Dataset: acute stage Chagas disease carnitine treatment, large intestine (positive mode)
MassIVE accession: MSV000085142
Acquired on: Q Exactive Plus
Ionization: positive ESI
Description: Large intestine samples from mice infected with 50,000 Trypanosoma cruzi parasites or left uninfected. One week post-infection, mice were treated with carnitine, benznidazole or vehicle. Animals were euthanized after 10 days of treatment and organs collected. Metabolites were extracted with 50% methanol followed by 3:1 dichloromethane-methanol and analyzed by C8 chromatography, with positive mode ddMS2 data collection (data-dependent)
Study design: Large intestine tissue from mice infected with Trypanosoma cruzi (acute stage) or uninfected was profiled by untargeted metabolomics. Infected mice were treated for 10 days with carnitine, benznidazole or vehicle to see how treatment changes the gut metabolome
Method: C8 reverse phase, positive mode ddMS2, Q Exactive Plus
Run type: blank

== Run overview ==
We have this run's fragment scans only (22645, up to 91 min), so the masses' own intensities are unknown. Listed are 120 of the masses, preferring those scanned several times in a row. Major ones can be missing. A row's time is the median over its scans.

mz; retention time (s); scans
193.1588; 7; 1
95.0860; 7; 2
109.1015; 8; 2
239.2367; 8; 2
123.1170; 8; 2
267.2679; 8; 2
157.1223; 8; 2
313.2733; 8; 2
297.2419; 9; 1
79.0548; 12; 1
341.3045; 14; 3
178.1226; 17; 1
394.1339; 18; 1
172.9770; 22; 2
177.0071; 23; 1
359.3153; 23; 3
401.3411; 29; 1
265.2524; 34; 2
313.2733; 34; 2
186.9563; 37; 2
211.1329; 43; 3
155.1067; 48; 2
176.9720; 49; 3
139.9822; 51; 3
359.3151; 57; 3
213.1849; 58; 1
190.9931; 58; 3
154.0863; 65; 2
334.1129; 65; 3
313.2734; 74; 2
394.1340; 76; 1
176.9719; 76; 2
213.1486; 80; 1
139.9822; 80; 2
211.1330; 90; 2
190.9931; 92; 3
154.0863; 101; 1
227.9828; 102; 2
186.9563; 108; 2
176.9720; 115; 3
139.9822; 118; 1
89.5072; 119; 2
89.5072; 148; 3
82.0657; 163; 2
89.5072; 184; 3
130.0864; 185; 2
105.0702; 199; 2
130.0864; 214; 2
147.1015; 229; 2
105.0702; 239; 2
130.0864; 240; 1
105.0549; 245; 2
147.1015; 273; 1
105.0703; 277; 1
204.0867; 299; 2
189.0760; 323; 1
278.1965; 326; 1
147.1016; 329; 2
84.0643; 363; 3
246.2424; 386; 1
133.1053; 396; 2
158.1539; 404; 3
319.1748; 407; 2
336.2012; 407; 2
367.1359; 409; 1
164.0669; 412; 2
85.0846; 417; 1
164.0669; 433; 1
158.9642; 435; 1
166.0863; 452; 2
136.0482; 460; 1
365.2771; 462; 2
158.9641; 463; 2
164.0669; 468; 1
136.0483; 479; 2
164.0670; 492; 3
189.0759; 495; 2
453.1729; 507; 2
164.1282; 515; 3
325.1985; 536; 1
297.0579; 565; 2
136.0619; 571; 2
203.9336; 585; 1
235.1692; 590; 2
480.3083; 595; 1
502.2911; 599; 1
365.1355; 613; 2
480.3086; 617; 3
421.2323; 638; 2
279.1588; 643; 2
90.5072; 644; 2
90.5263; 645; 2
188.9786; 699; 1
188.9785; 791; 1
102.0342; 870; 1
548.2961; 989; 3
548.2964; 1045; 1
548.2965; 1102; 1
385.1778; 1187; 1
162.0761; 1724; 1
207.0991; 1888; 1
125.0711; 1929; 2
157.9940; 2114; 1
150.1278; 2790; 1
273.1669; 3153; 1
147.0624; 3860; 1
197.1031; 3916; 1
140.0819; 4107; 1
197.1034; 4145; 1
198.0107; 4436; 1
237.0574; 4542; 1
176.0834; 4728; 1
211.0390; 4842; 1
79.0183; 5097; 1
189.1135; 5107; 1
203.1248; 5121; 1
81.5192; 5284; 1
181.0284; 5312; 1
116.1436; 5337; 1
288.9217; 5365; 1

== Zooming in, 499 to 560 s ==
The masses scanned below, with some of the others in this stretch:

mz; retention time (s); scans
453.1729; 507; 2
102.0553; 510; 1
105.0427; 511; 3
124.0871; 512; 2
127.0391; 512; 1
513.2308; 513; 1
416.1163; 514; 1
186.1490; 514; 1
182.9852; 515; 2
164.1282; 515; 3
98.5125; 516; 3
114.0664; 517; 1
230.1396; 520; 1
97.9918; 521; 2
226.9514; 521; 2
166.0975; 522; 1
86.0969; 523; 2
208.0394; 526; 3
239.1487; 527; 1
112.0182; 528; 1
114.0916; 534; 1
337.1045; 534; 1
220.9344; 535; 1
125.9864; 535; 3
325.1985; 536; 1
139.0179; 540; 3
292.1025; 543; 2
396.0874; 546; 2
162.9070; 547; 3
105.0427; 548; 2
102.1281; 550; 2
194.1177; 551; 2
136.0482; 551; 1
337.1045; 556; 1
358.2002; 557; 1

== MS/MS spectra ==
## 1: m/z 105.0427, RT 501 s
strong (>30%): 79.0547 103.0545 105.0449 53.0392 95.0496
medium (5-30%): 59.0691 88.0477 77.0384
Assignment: By mass alone: 77.0384 C6H5+.

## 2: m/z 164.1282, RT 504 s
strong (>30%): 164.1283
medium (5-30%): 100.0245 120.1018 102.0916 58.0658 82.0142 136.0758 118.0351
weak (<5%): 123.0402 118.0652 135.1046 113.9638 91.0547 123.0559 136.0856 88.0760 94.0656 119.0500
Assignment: Tentative composition C7H18NO3+. The call may need more than this one scan.

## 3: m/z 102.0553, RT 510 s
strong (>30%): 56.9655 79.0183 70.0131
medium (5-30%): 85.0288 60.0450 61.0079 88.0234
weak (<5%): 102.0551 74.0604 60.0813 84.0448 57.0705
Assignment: Tentative composition C4H8NO2+. Some main peaks are unassigned, so the spectrum may be mixed.

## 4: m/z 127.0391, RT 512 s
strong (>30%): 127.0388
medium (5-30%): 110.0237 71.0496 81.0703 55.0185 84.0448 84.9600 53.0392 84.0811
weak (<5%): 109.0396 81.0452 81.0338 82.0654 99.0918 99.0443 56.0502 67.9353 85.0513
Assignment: Neutral losses: CO to 99.0443, CH2O2 to 81.0338, C2H2O3 to 53.0392. By mass alone: 99.0443 C5H7O2+, 81.0452 C4H5N2+, 81.0338 C5H5O+, 71.0496 C4H7O+.

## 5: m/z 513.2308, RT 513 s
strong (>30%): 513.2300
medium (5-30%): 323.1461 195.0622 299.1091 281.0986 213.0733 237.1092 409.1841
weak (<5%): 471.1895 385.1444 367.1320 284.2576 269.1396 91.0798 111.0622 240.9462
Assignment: Unassigned.

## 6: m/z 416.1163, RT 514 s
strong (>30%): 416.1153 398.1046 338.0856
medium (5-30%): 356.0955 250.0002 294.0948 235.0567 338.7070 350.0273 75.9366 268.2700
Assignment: C15H23NNaO11+; most likely C15H23NO11 as [M+Na]+. No structure assigned.

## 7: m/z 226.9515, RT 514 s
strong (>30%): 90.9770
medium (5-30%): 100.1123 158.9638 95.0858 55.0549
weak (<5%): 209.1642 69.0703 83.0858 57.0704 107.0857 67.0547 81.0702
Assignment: Likely salt cluster ion. Confidence 0.97.

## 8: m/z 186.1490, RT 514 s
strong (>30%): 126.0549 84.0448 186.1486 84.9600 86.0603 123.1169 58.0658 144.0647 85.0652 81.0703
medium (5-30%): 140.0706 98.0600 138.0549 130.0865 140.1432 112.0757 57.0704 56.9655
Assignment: C10H20NO2+; most likely C10H19NO2 as [M+H]+. No structure assigned. Confidence 0.82.
Structure candidates for C10H19NO2 [M+H]+, most likely first:
9% 4-hydroxy-2,2,6,6-tetramethylpiperidine-1-carbaldehyde, CC1(C)CC(O)CC(C)(C)N1C=O
4% CC(C)=CCCC(C)C(N)C(=O)O (in silico)
87% not listed
Peak formulas, by exact mass:
186.1486 = C10H20NO2+ precursor
140.1432 = C9H18N+ (loss of CH2O2)
130.0865 = C6H12NO2+ (loss of C4H8)
123.1169 = C9H15+ (loss of CH5NO2)
112.0757 = C6H10NO+ (loss of C4H10O)
98.0600 = C5H8NO+ (loss of C5H12O)
86.0603 = C4H8NO+
85.0652 = C5H9O+
84.0448 = C4H6NO+
81.0703 = C6H9+
58.0658 = C3H8N+
57.0704 = C4H9+

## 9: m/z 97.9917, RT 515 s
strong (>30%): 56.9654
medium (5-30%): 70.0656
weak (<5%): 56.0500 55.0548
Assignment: Likely inorganic or metal-containing ion. Confidence 0.80.

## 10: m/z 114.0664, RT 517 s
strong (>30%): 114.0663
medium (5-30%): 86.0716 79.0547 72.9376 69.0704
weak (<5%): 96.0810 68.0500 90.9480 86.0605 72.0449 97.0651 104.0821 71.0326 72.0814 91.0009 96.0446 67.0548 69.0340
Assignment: C4H8N3O+; most likely C4H7N3O as [M+H]+. No structure assigned.

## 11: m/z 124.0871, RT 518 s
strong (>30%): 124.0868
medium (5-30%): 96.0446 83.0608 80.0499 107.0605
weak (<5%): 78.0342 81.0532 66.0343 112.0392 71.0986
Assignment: The ion is C6H10N3+. Confidence 1.00.
Peak formulas, by exact mass:
124.0868 = C6H10N3+ precursor
107.0605 = C6H7N2+ (loss of NH3)
83.0608 = C4H7N2+ (loss of C2H3N)
80.0499 = C5H6N+ (loss of CH4N2)
78.0342 = C5H4N+ (loss of CH6N2)
66.0343 = C4H4N+ (loss of C2H6N2)

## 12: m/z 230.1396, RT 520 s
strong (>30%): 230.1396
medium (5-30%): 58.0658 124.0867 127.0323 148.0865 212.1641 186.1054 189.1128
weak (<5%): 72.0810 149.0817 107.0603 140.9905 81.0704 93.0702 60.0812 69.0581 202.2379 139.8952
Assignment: Tentative composition C12H16N5+. The call may need more than this one scan. Confidence 0.83.
Peak formulas, by exact mass:
230.1396 = C12H16N5+ precursor
189.1128 = C10H13N4+ (loss of C2H3N)
149.0817 = C7H9N4+ (loss of C5H7N)
148.0865 = C8H10N3+ (loss of C4H6N2)
124.0867 = C6H10N3+
107.0603 = C6H7N2+
93.0702 = C7H9+
81.0704 = C6H9+
72.0810 = C4H10N+
60.0812 = C3H10N+
58.0658 = C3H8N+

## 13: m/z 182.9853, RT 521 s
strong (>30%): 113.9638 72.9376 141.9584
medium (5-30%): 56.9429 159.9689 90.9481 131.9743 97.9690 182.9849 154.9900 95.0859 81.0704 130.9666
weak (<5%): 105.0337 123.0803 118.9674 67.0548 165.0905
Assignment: Likely inorganic or metal-containing ion. Confidence 0.80.

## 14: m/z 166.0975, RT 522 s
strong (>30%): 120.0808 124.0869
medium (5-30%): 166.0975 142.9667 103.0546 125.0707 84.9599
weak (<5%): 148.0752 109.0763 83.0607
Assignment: C8H12N3O+; most likely C8H11N3O as [M+H]+. No structure assigned.

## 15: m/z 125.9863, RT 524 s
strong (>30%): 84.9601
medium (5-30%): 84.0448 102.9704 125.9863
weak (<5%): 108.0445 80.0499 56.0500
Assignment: Probably not a sample metabolite as such: calcium adduct ion, CaC3H4NO2+. Confidence 0.65.

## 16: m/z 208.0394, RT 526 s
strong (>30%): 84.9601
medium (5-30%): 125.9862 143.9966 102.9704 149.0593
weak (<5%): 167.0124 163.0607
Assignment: Likely inorganic or metal-containing ion. Confidence 0.80.

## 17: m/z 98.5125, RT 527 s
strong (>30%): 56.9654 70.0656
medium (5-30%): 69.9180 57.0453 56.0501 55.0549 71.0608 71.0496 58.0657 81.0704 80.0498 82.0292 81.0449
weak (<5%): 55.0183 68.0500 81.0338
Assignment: No annotation.

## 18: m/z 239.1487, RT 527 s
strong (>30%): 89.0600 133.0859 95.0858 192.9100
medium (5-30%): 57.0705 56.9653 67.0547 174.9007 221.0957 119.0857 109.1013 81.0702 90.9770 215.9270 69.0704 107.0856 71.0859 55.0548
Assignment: C10H23O6+; most likely C10H22O6 as [M+H]+. No structure assigned. Confidence 0.82.
Structure candidates for C10H22O6 [M+H]+, most likely first:
24% pentaethylene glycol, OCCOCCOCCOCCOCCO
76% not listed
Peak formulas, by exact mass:
133.0859 = C6H13O3+
119.0857 = C9H11+
109.1013 = C8H13+
107.0856 = C8H11+
95.0858 = C7H11+
89.0600 = C4H9O2+
81.0702 = C6H9+
71.0859 = C5H11+
69.0704 = C5H9+
67.0547 = C5H7+
57.0705 = C4H9+
55.0548 = C4H7+

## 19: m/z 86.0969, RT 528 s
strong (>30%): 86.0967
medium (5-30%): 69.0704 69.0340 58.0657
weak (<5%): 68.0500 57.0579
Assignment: Neutral losses: NH3 to 69.0704, C2H4 to 58.0657.

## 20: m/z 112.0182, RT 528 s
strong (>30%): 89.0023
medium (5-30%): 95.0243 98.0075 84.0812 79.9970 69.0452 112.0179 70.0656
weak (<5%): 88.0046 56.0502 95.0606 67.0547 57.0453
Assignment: No annotation.

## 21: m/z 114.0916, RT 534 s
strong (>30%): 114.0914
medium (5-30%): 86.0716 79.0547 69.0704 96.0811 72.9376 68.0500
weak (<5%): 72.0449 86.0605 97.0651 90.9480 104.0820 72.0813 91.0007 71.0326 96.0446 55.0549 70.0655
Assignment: Tentatively Caprolactam, OC1=NCCCCC1 (C6H11NO, [M+H]+). Confidence 0.68.
Structure candidates, most likely first:
68% Caprolactam, OC1=NCCCCC1 as [M+H]+
4% Aminocaproic acid, NCCCCCC(=O)O as [M+H-H2O]+
28% not listed
Peak formulas, by exact mass:
114.0914 = C6H12NO+ precursor
97.0651 = C6H9O+ (loss of NH3)
96.0811 = C6H10N+ (loss of H2O)
86.0605 = C4H8NO+ (loss of C2H4)
79.0547 = C6H7+ (loss of H2O + NH3)
72.0813 = C4H10N+ (loss of C2H2O)
72.0449 = C3H6NO+ (loss of C3H6)
70.0655 = C4H8N+ (loss of C2H4O)
69.0704 = C5H9+ (loss of CH3NO)
68.0500 = C4H6N+ (loss of C2H6O)
55.0549 = C4H7+ (loss of C2H5NO)

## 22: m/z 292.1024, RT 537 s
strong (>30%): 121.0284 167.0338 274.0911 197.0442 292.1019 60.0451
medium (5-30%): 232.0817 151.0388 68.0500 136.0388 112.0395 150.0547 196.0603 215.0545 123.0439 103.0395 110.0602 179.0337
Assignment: Tentatively N-acetylneuraminate, CC(=O)NC1C(O)CC(O)(C(=O)O)OC1C(O)C(O)CO (C11H19NO9, [M+H-H2O]+). Confidence 0.51. Likely class: Organooxygen compounds.
Structure candidates, most likely first:
51% N-acetylneuraminate, CC(=O)NC1C(O)CC(O)(C(=O)O)OC1C(O)C(O)CO as [M+H-H2O]+
15% 5-N-Acetyl-2-deoxy-2,3-didehydro-neuraminic acid, CC(=O)NC1C(O)C=C(C(=O)O)OC1C(O)C(O)CO as [M+H]+
5% CC(=O)NC1C(O)CC2(O)OC1C(C(O)CO)OC2=O as [M+H]+
5% CC(=O)NC1C2CC(O)(OC1C(O)C(O)CO)C(=O)O2 as [M+H]+
5% CC(=O)NC(C(O)C(O)CO)C1OC(O)(C(=O)O)CC1O as [M+H-H2O]+
19% not listed
Peak formulas, by exact mass:
292.1019 = C11H18NO8+ precursor
232.0817 = C9H14NO6+ (loss of C2H4O2)
215.0545 = C9H11O6+ (loss of C2H7NO2)
197.0442 = C9H9O5+
196.0603 = C9H10NO4+
179.0337 = C9H7O4+
167.0338 = C8H7O4+
151.0388 = C8H7O3+
150.0547 = C8H8NO2+
136.0388 = C7H6NO2+
123.0439 = C7H7O2+
121.0284 = C7H5O2+
112.0395 = C5H6NO2+
110.0602 = C6H8NO+
103.0395 = C4H7O3+
68.0500 = C4H6N+
60.0451 = C2H6NO+

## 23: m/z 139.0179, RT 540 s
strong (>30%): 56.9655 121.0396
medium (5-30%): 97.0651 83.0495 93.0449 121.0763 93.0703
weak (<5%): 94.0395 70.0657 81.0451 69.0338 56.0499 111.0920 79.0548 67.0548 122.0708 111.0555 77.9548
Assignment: No confident match or formula.

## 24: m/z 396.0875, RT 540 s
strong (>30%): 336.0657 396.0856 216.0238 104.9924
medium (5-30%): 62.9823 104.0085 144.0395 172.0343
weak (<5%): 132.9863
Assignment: Neutral losses: C2H4O2 to 336.0657, C6H12O6 to 216.0238.

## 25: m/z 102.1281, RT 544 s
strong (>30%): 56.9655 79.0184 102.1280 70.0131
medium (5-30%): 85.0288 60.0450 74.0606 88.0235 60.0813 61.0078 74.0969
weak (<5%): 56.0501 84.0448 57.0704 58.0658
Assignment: By mass alone: 74.0969 C4H12N+.

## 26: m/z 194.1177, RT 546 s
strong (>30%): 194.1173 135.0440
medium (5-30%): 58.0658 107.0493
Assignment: Tentatively (4-carboxyphenyl)methyl-trimethylazanium, C[N+](C)(C)Cc1ccc(C(=O)O)cc1 (C11H16NO2, [M]+). Confidence 0.58.
Structure candidates for C11H16NO2 [M]+, most likely first:
58% (4-carboxyphenyl)methyl-trimethylazanium, C[N+](C)(C)Cc1ccc(C(=O)O)cc1
6% (3-carboxyphenyl)methyl-trimethylazanium, C[N+](C)(C)Cc1cccc(C(=O)O)c1
36% not listed
Peak formulas, by exact mass:
194.1173 = C11H16NO2+ precursor
135.0440 = C8H7O2+ (loss of C3H9N)
107.0493 = C7H7O+ (loss of C4H9NO)
58.0658 = C3H8N+

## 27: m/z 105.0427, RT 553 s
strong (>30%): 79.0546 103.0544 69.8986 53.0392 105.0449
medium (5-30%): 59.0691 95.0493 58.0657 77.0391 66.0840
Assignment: Unassigned.

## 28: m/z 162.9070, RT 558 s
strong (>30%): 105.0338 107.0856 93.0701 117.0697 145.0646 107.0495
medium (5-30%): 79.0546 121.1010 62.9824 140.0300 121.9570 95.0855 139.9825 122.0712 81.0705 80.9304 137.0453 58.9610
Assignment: Unassigned.

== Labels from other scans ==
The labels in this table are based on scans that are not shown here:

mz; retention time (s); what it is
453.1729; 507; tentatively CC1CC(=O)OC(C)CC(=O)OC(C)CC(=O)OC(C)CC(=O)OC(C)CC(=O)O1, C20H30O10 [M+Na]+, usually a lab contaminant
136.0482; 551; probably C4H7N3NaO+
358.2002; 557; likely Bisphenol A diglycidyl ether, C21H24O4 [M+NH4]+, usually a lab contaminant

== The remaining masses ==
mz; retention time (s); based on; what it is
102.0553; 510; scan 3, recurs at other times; tentatively C4H8NO2+ (the spectrum may be mixed) (perhaps background, or a peak's tail)
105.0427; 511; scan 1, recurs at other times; no label (perhaps background, or a peak's tail)
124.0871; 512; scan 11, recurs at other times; C6H10N3+ (perhaps background, or a peak's tail)
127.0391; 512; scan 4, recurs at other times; no label (perhaps background, or a peak's tail)
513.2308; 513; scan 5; no label
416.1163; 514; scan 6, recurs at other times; probably C15H23NO11 [M+Na]+ (perhaps background, or a peak's tail)
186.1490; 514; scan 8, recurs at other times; probably C10H19NO2 [M+H]+ (perhaps background, or a peak's tail)
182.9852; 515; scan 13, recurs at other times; probably an inorganic or metal-containing ion (perhaps background, or a peak's tail)
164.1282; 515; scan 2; tentatively C7H18NO3+
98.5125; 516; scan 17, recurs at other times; no label (perhaps background, or a peak's tail)
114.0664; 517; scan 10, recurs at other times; probably C4H7N3O [M+H]+ (perhaps background, or a peak's tail)
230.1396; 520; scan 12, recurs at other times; tentatively C12H16N5+ (perhaps background, or a peak's tail)
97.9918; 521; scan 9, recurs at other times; probably an inorganic or metal-containing ion (perhaps background, or a peak's tail)
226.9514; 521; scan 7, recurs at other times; probably a salt cluster ion (perhaps background, or a peak's tail)
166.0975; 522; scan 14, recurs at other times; probably C8H11N3O [M+H]+ (perhaps background, or a peak's tail)
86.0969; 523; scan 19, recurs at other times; no label (perhaps background, or a peak's tail)
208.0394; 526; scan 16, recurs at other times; probably an inorganic or metal-containing ion (perhaps background, or a peak's tail)
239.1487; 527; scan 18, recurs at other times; probably C10H22O6 [M+H]+ (perhaps background, or a peak's tail)
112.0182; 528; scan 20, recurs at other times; no label (perhaps background, or a peak's tail)
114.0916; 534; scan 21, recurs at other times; tentatively Caprolactam, C6H11NO [M+H]+, usually a lab contaminant (perhaps background, or a peak's tail)
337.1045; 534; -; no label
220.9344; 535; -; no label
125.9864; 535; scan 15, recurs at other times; probably a calcium adduct ion (perhaps background, or a peak's tail)
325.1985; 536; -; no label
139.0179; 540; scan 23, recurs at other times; no label (perhaps background, or a peak's tail)
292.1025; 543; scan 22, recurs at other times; tentatively N-acetylneuraminate, C11H19NO9 [M+H-H2O]+ (perhaps background, or a peak's tail)
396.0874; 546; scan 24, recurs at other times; no label (perhaps background, or a peak's tail)
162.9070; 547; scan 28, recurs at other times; no label (perhaps background, or a peak's tail)
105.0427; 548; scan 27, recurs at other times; no label (perhaps background, or a peak's tail)
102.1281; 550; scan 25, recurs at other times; no label (perhaps background, or a peak's tail)
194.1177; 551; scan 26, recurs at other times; tentatively (4-carboxyphenyl)methyl-trimethylazanium, C11H16NO2 [M]+, usually a lab contaminant (perhaps background, or a peak's tail)
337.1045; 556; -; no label